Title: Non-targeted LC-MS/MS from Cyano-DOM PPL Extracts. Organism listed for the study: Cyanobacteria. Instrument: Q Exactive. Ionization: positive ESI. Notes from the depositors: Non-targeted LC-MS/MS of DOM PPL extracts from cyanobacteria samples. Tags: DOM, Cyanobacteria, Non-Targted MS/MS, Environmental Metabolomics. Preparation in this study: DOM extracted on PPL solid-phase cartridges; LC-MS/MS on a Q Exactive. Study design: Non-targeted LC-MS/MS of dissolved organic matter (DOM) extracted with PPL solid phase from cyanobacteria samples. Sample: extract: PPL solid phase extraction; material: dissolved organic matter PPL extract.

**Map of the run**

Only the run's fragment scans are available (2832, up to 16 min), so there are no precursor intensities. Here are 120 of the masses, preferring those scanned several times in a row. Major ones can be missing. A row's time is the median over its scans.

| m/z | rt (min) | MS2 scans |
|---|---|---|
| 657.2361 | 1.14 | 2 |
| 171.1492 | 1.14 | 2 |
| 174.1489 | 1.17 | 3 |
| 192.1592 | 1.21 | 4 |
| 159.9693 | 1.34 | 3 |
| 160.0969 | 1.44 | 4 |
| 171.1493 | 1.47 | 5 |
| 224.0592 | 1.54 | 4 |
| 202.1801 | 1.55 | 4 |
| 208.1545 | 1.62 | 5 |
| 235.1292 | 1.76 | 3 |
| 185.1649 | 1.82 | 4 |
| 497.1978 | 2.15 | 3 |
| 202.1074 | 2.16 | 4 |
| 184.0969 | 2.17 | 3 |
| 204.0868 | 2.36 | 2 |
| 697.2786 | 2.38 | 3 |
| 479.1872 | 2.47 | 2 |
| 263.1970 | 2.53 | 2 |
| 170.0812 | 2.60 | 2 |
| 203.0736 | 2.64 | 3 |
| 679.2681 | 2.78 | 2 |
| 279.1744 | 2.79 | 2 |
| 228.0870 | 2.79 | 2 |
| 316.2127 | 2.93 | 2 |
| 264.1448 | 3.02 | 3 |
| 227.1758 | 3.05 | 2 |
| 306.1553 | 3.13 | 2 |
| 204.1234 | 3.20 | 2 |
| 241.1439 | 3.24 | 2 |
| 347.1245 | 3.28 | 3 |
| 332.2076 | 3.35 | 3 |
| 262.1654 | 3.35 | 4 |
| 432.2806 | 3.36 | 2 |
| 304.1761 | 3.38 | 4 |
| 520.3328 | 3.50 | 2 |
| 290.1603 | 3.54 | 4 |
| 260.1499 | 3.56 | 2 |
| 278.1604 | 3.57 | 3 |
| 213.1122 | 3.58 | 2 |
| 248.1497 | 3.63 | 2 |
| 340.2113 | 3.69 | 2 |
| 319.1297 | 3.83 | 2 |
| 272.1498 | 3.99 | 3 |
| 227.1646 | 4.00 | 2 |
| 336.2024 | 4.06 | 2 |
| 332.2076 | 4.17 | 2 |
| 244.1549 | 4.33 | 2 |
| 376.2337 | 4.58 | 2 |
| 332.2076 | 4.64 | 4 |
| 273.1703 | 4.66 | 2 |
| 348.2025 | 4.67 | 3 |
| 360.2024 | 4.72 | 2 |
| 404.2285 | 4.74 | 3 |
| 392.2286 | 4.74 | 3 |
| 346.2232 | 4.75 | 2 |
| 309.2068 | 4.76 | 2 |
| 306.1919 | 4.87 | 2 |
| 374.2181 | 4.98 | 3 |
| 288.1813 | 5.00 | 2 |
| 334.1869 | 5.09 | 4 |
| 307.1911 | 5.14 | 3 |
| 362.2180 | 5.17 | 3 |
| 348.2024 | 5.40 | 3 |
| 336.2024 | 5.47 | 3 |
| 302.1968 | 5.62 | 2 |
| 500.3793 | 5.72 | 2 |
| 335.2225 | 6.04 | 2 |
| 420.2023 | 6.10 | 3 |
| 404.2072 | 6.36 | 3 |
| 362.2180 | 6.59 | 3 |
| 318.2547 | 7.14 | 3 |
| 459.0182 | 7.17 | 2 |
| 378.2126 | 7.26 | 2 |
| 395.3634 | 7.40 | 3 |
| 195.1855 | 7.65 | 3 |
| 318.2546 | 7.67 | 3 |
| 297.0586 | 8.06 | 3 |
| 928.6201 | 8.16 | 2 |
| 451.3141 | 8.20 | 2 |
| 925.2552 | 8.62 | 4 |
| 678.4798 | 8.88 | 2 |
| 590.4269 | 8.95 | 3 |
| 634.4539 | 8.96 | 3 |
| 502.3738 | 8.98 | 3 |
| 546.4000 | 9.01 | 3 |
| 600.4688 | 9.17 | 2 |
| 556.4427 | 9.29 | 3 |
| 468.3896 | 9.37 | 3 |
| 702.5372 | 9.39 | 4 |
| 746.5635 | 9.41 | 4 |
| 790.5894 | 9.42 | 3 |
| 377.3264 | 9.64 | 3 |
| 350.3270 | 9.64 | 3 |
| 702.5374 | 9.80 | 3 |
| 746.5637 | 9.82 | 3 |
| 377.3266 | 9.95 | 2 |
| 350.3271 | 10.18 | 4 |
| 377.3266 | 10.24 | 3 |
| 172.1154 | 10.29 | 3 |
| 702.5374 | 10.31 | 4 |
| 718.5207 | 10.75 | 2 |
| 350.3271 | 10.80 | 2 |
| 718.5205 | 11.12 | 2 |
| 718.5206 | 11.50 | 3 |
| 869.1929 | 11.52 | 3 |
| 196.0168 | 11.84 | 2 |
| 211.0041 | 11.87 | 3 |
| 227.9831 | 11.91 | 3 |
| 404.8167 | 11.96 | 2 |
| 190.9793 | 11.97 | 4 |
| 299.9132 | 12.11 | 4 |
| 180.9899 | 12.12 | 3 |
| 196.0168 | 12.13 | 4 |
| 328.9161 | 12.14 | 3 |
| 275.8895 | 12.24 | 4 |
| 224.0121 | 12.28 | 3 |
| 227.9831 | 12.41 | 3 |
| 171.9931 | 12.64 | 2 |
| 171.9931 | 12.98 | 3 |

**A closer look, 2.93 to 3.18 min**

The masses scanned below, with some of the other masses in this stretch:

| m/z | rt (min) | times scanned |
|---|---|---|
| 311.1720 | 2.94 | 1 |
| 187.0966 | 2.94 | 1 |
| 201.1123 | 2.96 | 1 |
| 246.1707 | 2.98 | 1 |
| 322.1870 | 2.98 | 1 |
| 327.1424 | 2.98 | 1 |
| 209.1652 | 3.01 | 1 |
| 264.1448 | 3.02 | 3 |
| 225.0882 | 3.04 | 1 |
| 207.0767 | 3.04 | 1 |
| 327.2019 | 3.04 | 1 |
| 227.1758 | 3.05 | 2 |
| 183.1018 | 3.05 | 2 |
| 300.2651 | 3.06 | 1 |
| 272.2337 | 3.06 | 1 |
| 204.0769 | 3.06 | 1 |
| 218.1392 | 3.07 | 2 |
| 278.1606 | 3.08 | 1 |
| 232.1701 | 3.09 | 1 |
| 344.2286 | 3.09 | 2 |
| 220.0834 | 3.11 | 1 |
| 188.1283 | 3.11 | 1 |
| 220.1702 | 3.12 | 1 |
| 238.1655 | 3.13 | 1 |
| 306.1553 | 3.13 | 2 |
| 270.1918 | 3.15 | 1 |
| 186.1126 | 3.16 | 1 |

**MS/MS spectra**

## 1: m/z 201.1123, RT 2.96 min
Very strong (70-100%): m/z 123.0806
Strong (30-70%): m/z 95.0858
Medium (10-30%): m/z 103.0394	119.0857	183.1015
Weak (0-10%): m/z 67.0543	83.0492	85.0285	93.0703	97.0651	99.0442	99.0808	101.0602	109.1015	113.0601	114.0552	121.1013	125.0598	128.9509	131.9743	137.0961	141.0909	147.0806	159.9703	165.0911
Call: The ion is C10H17O4+. Estimated probability 0.99.
Assigned peaks:
- m/z 95.0858 C7H11+ (C3H6O4 lost)
- m/z 103.0394 C4H7O3+ (C6H10O lost)
- m/z 119.0857 C9H11+
- m/z 121.1013 C9H13+ (CH4O4 lost)
- m/z 123.0806 C8H11O+ (C2H6O3 lost)
- m/z 137.0961 C9H13O+ (CH2O2 + H2O lost)
- m/z 165.0911 C10H13O2+ (2 H2O lost)
- m/z 183.1015 C10H15O3+ (H2O lost)

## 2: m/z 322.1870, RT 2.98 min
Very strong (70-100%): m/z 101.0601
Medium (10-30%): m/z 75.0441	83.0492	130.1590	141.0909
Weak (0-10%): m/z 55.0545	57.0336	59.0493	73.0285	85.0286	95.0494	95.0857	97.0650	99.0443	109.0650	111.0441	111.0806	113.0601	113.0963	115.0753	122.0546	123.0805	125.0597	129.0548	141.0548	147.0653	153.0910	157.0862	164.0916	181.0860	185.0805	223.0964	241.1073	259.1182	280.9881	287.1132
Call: The ion is C14H28NO7+. Estimated probability 0.90.
Assigned peaks:
- m/z 55.0545 C4H7+
- m/z 59.0493 C3H7O+
- m/z 73.0285 C3H5O2+
- m/z 75.0441 C3H7O2+
- m/z 83.0492 C5H7O+
- m/z 97.0650 C6H9O+
- m/z 101.0601 C5H9O2+
- m/z 111.0441 C6H7O2+
- m/z 113.0963 C7H13O+
- m/z 115.0753 C6H11O2+
- m/z 125.0597 C7H9O2+
- m/z 141.0909 C8H13O2+ (C6H15NO5 lost)
- m/z 164.0916 C6H14NO4+ (C8H14O3 lost)

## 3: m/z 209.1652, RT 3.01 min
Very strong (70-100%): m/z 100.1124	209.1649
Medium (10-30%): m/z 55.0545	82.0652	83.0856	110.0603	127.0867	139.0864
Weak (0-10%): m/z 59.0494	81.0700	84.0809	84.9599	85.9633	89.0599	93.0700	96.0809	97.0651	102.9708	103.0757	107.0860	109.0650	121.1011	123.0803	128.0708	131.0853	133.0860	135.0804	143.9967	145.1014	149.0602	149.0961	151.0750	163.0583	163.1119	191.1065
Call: The ion is C12H21N2O+. Estimated probability 1.00.
Assigned peaks:
- m/z 55.0545 C4H7+ (C8H14N2O lost)
- m/z 59.0494 C3H7O+ (C9H14N2 lost)
- m/z 82.0652 C5H8N+ (C7H13NO lost)
- m/z 83.0856 C6H11+ (C6H10N2O lost)
- m/z 100.1124 C6H14N+ (C6H7NO lost)
- m/z 110.0603 C6H8NO+ (C6H13N lost)
- m/z 127.0867 C6H11N2O+ (C6H10 lost)
- m/z 139.0864 C7H11N2O+ (C5H10 lost)
- m/z 149.0961 C10H13O+ (C2H8N2 lost)
- m/z 209.1649 C12H21N2O+ precursor

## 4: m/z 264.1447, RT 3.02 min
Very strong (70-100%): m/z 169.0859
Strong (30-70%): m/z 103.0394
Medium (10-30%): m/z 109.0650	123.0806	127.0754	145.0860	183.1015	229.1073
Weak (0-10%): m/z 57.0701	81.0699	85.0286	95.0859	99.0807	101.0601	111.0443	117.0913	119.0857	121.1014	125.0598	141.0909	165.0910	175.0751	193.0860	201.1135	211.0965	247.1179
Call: The ion is C11H22NO6+. Estimated probability 0.99.
Assigned peaks:
- m/z 99.0807 C6H11O+ (C5H11NO5 lost)
- m/z 101.0601 C5H9O2+ (C6H13NO4 lost)
- m/z 103.0394 C4H7O3+ (C7H15NO3 lost)
- m/z 109.0650 C7H9O+
- m/z 111.0443 C6H7O2+
- m/z 121.1014 C9H13+
- m/z 123.0806 C8H11O+
- m/z 127.0754 C7H11O2+ (C4H11NO4 lost)
- m/z 141.0909 C8H13O2+ (C3H9NO4 lost)
- m/z 145.0860 C7H13O3+ (C4H9NO3 lost)
- m/z 169.0859 C9H13O3+
- m/z 183.1015 C10H15O3+
- m/z 211.0965 C11H15O4+ (2 H2O + NH3 lost)
- m/z 229.1073 C11H17O5+ (H2O + NH3 lost)
- m/z 247.1179 C11H19O6+ (NH3 lost)

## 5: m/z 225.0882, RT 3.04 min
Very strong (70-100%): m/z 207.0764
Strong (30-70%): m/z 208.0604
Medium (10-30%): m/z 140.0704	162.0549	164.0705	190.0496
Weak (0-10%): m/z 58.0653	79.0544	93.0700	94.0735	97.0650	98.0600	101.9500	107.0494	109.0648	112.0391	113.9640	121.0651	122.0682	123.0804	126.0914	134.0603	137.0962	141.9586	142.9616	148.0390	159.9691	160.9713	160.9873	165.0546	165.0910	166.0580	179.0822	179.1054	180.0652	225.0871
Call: The ion is C10H13N2O4+. Estimated probability 1.00.
Assigned peaks:
- m/z 126.0914 C7H12NO+ (C3HNO3 lost)
- m/z 140.0704 C7H10NO2+ (C3H3NO2 lost)
- m/z 162.0549 C9H8NO2+ (CH5NO2 lost)
- m/z 164.0705 C9H10NO2+ (CH3NO2 lost)
- m/z 179.0822 C9H11N2O2+ (CH2O2 lost)
- m/z 180.0652 C9H10NO3+ (CH3NO lost)
- m/z 190.0496 C10H8NO3+ (H2O + NH3 lost)
- m/z 207.0764 C10H11N2O3+ (H2O lost)
- m/z 208.0604 C10H10NO4+ (NH3 lost)
- m/z 225.0871 C10H13N2O4+ precursor

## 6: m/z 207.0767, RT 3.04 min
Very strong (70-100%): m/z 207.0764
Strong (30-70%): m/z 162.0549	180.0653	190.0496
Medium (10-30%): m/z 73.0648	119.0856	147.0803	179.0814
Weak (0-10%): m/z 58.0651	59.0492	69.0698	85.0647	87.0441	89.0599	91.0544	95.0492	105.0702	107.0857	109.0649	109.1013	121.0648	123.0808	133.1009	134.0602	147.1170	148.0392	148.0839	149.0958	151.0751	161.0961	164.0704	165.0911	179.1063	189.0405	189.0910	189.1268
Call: The ion is C10H11N2O3+. Estimated probability 0.99.
Assigned peaks:
- m/z 59.0492 C3H7O+ (C7H4N2O2 lost)
- m/z 87.0441 C4H7O2+ (C6H4N2O lost)
- m/z 91.0544 C7H7+ (C3H4N2O3 lost)
- m/z 95.0492 C6H7O+ (C4H4N2O2 lost)
- m/z 105.0702 C8H9+ (C2H2N2O3 lost)
- m/z 107.0857 C8H11+ (C2N2O3 lost)
- m/z 109.0649 C7H9O+ (C3H2N2O2 lost)
- m/z 119.0856 C9H11+ (CN2O3 lost)
- m/z 121.0648 C8H9O+ (C2H2N2O2 lost)
- m/z 123.0808 C8H11O+ (C2N2O2 lost)
- m/z 134.0602 C8H8NO+ (C2H3NO2 lost)
- m/z 148.0392 C8H6NO2+ (C2H5NO lost)
- m/z 151.0751 C9H11O2+ (CN2O lost)
- m/z 162.0549 C9H8NO2+ (CH3NO lost)
- m/z 164.0704 C9H10NO2+ (HNCO lost)
- m/z 179.0814 C9H11N2O2+ (CO lost)
- m/z 180.0653 C9H10NO3+ (HCN lost)
- m/z 190.0496 C10H8NO3+ (NH3 lost)
- m/z 207.0764 C10H11N2O3+ precursor

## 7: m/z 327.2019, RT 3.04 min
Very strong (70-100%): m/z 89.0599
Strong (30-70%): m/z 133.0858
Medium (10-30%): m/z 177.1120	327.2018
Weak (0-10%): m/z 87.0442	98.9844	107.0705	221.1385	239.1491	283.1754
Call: The ion is C14H31O8+. Estimated probability 1.00. Class: Organooxygen compounds.
Assigned peaks:
- m/z 89.0599 C4H9O2+
- m/z 133.0858 C6H13O3+ (C8H18O5 lost)
- m/z 177.1120 C8H17O4+ (C6H14O4 lost)
- m/z 327.2018 C14H31O8+ precursor

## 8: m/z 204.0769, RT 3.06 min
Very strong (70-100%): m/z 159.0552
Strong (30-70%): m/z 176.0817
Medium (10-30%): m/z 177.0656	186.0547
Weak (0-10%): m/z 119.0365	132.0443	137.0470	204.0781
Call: Likely formula C10H9N3O2 ([M+H]+, ion C10H10N3O2+). Estimated probability 0.74.
Assigned peaks:
- m/z 159.0552 C9H7N2O+ (CH3NO lost)
- m/z 176.0817 C9H10N3O+ (CO lost)
- m/z 177.0656 C9H9N2O2+ (HCN lost)
- m/z 204.0781 C10H10N3O2+ precursor

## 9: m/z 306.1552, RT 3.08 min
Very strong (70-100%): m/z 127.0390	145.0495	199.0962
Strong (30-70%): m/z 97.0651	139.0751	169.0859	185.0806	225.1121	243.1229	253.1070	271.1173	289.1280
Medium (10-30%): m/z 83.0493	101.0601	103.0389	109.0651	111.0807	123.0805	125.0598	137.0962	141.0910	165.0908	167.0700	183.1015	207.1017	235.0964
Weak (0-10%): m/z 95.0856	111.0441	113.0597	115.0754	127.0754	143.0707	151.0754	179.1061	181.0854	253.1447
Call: Likely formula C13H20O7 ([M+NH4]+, ion C13H24NO7+). Estimated probability 0.94.
Assigned peaks:
- m/z 83.0493 C5H7O+
- m/z 95.0856 C7H11+
- m/z 97.0651 C6H9O+
- m/z 101.0601 C5H9O2+
- m/z 103.0389 C4H7O3+
- m/z 109.0651 C7H9O+ (C6H15NO6 lost)
- m/z 111.0441 C6H7O2+ (C7H17NO5 lost)
- m/z 111.0807 C7H11O+ (C6H13NO6 lost)
- m/z 113.0597 C6H9O2+ (C7H15NO5 lost)
- m/z 115.0754 C6H11O2+ (C7H13NO5 lost)
- m/z 123.0805 C8H11O+ (C5H13NO6 lost)
- m/z 125.0598 C7H9O2+ (C6H15NO5 lost)
- m/z 127.0390 C6H7O3+ (C7H17NO4 lost)
- m/z 127.0754 C7H11O2+ (C6H13NO5 lost)
- m/z 137.0962 C9H13O+ (C4H11NO6 lost)
- m/z 139.0751 C8H11O2+ (C5H13NO5 lost)
- m/z 141.0910 C8H13O2+ (C5H11NO5 lost)
- m/z 143.0707 C7H11O3+ (C6H13NO4 lost)
- m/z 145.0495 C6H9O4+ (C7H15NO3 lost)
- m/z 151.0754 C9H11O2+
- m/z 165.0908 C10H13O2+
- m/z 167.0700 C9H11O3+
- m/z 169.0859 C9H13O3+ (C4H11NO4 lost)
- m/z 179.1061 C11H15O2+
- m/z 181.0854 C10H13O3+
- m/z 183.1015 C10H15O3+ (C3H9NO4 lost)
- m/z 185.0806 C9H13O4+ (C4H11NO3 lost)
- m/z 199.0962 C10H15O4+ (C3H9NO3 lost)
- m/z 207.1017 C12H15O3+
- m/z 225.1121 C12H17O4+
- m/z 235.0964 C13H15O4+
- m/z 243.1229 C12H19O5+ (CH5NO2 lost)
- m/z 253.1070 C13H17O5+ (2 H2O + NH3 lost)
- m/z 271.1173 C13H19O6+ (H2O + NH3 lost)
- m/z 289.1280 C13H21O7+ (NH3 lost)

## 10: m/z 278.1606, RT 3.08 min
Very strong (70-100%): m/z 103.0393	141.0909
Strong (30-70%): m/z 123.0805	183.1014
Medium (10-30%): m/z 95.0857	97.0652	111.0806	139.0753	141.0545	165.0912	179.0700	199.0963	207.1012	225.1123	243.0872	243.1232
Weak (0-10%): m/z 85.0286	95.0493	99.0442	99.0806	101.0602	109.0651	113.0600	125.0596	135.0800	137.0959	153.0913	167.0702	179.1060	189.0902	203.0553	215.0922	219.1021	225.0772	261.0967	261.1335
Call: Best ion formula, uncertain: C12H24NO6+. Estimated probability 0.88.
Assigned peaks:
- m/z 85.0286 C4H5O2+ (C8H19NO4 lost)
- m/z 95.0493 C6H7O+
- m/z 95.0857 C7H11+ (C5H13NO6 lost)
- m/z 97.0652 C6H9O+ (C6H15NO5 lost)
- m/z 99.0442 C5H7O2+ (C7H17NO4 lost)
- m/z 99.0806 C6H11O+ (C6H13NO5 lost)
- m/z 101.0602 C5H9O2+ (C7H15NO4 lost)
- m/z 103.0393 C4H7O3+ (C8H17NO3 lost)
- m/z 109.0651 C7H9O+
- m/z 111.0806 C7H11O+ (C5H13NO5 lost)
- m/z 113.0600 C6H9O2+ (C6H15NO4 lost)
- m/z 123.0805 C8H11O+
- m/z 125.0596 C7H9O2+
- m/z 135.0800 C9H11O+
- m/z 137.0959 C9H13O+
- m/z 139.0753 C8H11O2+
- m/z 141.0545 C7H9O3+
- m/z 141.0909 C8H13O2+ (C4H11NO4 lost)
- m/z 153.0913 C9H13O2+
- m/z 165.0912 C10H13O2+
- m/z 167.0702 C9H11O3+
- m/z 179.0700 C10H11O3+
- m/z 179.1060 C11H15O2+
- m/z 183.1014 C10H15O3+
- m/z 189.0902 C12H13O2+
- m/z 199.0963 C10H15O4+
- m/z 207.1012 C12H15O3+
- m/z 215.0922 C10H15O5+
- m/z 225.1123 C12H17O4+ (2 H2O + NH3 lost)
- m/z 243.1232 C12H19O5+ (H2O + NH3 lost)
- m/z 261.1335 C12H21O6+ (NH3 lost)

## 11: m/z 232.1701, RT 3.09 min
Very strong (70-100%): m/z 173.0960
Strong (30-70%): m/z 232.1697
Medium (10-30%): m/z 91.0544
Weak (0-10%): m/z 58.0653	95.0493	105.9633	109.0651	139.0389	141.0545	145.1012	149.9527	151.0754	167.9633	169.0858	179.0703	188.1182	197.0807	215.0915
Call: The ion is C15H22NO+. Estimated probability 1.00.
Assigned peaks:
- m/z 91.0544 C7H7+ (C8H15NO lost)
- m/z 173.0960 C12H13O+ (C3H9N lost)
- m/z 232.1697 C15H22NO+ precursor

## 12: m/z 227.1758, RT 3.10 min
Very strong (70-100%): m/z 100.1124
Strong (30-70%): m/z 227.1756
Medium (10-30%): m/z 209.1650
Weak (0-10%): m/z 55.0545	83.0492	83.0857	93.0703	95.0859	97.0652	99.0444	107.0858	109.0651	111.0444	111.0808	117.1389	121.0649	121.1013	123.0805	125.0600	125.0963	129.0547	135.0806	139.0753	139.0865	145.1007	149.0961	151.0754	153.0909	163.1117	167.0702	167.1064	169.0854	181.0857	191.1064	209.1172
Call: The ion is C12H23N2O2+. Estimated probability 1.00.
Assigned peaks:
- m/z 83.0857 C6H11+ (C6H12N2O2 lost)
- m/z 100.1124 C6H14N+ (C6H9NO2 lost)
- m/z 121.1013 C9H13+ (C3H10N2O2 lost)
- m/z 209.1650 C12H21N2O+ (H2O lost)
- m/z 227.1756 C12H23N2O2+ precursor

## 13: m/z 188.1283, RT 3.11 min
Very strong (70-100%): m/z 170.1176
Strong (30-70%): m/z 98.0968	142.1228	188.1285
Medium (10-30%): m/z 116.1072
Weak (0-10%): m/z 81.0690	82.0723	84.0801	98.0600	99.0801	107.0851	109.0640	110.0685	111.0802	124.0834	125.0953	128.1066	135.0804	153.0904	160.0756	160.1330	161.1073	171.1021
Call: The ion is C9H18NO3+. Estimated probability 1.00.
Assigned peaks:
- m/z 98.0968 C6H12N+ (C3H6O3 lost)
- m/z 116.1072 C6H14NO+ (C3H4O2 lost)
- m/z 142.1228 C8H16NO+ (CH2O2 lost)
- m/z 170.1176 C9H16NO2+ (H2O lost)
- m/z 188.1285 C9H18NO3+ precursor

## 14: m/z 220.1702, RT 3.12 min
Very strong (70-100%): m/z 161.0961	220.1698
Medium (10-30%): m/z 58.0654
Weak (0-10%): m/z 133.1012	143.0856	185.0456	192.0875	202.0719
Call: The ion is C14H22NO+. Estimated probability 0.99.
Assigned peaks:
- m/z 58.0654 C3H8N+ (C11H14O lost)
- m/z 161.0961 C11H13O+ (C3H9N lost)
- m/z 220.1698 C14H22NO+ precursor

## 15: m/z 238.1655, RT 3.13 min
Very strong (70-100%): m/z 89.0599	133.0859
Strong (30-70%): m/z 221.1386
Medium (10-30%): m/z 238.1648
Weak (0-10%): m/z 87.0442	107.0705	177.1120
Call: The ion is C10H24NO5+. Estimated probability 1.00.
Assigned peaks:
- m/z 89.0599 C4H9O2+ (C6H15NO3 lost)
- m/z 133.0859 C6H13O3+ (C4H11NO2 lost)
- m/z 221.1386 C10H21O5+ (NH3 lost)
- m/z 238.1648 C10H24NO5+ precursor

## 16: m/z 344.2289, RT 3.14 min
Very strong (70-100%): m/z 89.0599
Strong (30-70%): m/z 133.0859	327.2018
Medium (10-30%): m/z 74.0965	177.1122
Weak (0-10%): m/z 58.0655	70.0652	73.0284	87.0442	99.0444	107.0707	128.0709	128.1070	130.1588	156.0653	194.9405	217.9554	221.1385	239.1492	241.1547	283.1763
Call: C14H30O8, seen as [M+NH4]+; assigned to heptaethylene glycol, OCCOCCOCCOCCOCCOCCOCCO. Estimated probability 0.94. Class: Organooxygen compounds.
Structure candidates for C14H30O8 [M+NH4]+, most likely first:
- heptaethylene glycol, OCCOCCOCCOCCOCCOCCOCCO: 94%
- none of these: 6%
Assigned peaks:
- m/z 87.0442 C4H7O2+
- m/z 89.0599 C4H9O2+ from *CCOCCO
- m/z 133.0859 C6H13O3+ from *CCOCCOCCO
- m/z 156.0653 C7H10NO3+
- m/z 177.1122 C8H17O4+ from *CCOCCOCCOCCO
- m/z 327.2018 C14H31O8+ (NH3 lost)

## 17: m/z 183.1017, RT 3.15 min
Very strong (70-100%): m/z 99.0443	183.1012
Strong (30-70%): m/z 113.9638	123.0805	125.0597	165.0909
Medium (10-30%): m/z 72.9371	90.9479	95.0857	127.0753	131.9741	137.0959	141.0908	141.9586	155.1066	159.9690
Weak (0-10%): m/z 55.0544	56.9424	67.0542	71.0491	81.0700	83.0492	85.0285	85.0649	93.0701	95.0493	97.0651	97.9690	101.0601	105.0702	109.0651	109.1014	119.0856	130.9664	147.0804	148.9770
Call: The ion is C10H15O3+. Estimated probability 1.00.
Assigned peaks:
- m/z 71.0491 C4H7O+ (C6H8O2 lost)
- m/z 81.0700 C6H9+ (C4H6O3 lost)
- m/z 83.0492 C5H7O+ (C5H8O2 lost)
- m/z 93.0701 C7H9+ (C3H6O3 lost)
- m/z 95.0857 C7H11+ (C3H4O3 lost)
- m/z 97.0651 C6H9O+ (C4H6O2 lost)
- m/z 99.0443 C5H7O2+ (C5H8O lost)
- m/z 109.1014 C8H13+ (C2H2O3 lost)
- m/z 119.0856 C9H11+ (CH2O2 + H2O lost)
- m/z 123.0805 C8H11O+ (C2H4O2 lost)
- m/z 125.0597 C7H9O2+ (C3H6O lost)
- m/z 127.0753 C7H11O2+ (C3H4O lost)
- m/z 137.0959 C9H13O+ (CH2O2 lost)
- m/z 141.0908 C8H13O2+ (C2H2O lost)
- m/z 147.0804 C10H11O+ (2 H2O lost)
- m/z 155.1066 C9H15O2+ (CO lost)
- m/z 165.0909 C10H13O2+ (H2O lost)
- m/z 183.1012 C10H15O3+ precursor

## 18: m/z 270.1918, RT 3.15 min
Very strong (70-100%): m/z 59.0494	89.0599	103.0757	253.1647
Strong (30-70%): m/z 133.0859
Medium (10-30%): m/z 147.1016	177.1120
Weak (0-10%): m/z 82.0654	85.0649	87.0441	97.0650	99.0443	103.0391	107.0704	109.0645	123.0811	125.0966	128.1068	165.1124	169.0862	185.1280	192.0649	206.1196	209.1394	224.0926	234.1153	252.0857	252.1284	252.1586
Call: C11H24O6, seen as [M+NH4]+; assigned to 2,5,8,11,14-Pentaoxahexadecan-16-ol, COCCOCCOCCOCCOCCO. Estimated probability 0.93. Class: Organooxygen compounds.
Structure candidates for C11H24O6 [M+NH4]+, most likely first:
- 2,5,8,11,14-Pentaoxahexadecan-16-ol, COCCOCCOCCOCCOCCO: 93%
- none of these: 7%
Assigned peaks:
- m/z 59.0494 C3H7O+
- m/z 89.0599 C4H9O2+
- m/z 103.0757 C5H11O2+ from *CCOCCOC
- m/z 133.0859 C6H13O3+
- m/z 147.1016 C7H15O3+ from *CCOCCOCCOC
- m/z 177.1120 C8H17O4+
- m/z 253.1647 C11H25O6+ (NH3 lost)

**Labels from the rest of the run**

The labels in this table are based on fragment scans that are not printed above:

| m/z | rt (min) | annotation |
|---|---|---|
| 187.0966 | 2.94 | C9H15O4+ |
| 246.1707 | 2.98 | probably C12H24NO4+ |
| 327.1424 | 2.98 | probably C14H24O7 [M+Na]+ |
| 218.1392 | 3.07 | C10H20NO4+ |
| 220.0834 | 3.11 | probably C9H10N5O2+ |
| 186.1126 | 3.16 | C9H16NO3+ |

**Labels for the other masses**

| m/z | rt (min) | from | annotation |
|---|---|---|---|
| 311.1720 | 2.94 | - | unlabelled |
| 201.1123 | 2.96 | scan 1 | C10H17O4+ |
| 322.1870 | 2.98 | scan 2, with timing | probably [M+NH4]+ of the molecule that gives 327.1424 (C14H24O7) |
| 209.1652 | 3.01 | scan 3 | C12H21N2O+ |
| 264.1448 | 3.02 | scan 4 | C11H22NO6+ |
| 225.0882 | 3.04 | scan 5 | C10H13N2O4+ |
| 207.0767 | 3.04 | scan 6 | C10H11N2O3+ |
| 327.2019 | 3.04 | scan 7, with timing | probably [M+H]+ of the molecule that gives 344.2286 (heptaethylene glycol), usually a lab contaminant |
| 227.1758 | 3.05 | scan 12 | C12H23N2O2+ |
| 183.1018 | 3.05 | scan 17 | C10H15O3+ |
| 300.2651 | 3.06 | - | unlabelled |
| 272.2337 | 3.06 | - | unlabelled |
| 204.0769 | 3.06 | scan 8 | probably C10H9N3O2 [M+H]+ |
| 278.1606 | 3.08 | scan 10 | tentatively C12H24NO6+ |
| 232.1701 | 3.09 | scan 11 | C15H22NO+ |
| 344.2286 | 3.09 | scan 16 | heptaethylene glycol, C14H30O8 [M+NH4]+, usually a lab contaminant |
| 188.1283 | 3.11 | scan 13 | C9H18NO3+ |
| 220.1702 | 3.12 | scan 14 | C14H22NO+ |
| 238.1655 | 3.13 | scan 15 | C10H24NO5+ |
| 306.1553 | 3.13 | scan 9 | probably C13H20O7 [M+NH4]+ |
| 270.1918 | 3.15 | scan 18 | 2,5,8,11,14-Pentaoxahexadecan-16-ol, C11H24O6 [M+NH4]+, usually a lab contaminant |

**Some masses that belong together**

- At 2.98 min, 2 masses probably come from one molecule, C14H24O7: 327.1424 [M+Na]+ and 322.1870 [M+NH4]+.
- At 3.09 min, 2 masses probably come from one molecule, heptaethylene glycol (C14H30O8), usually a lab contaminant: 344.2286 [M+NH4]+ and 327.2019 [M+H]+.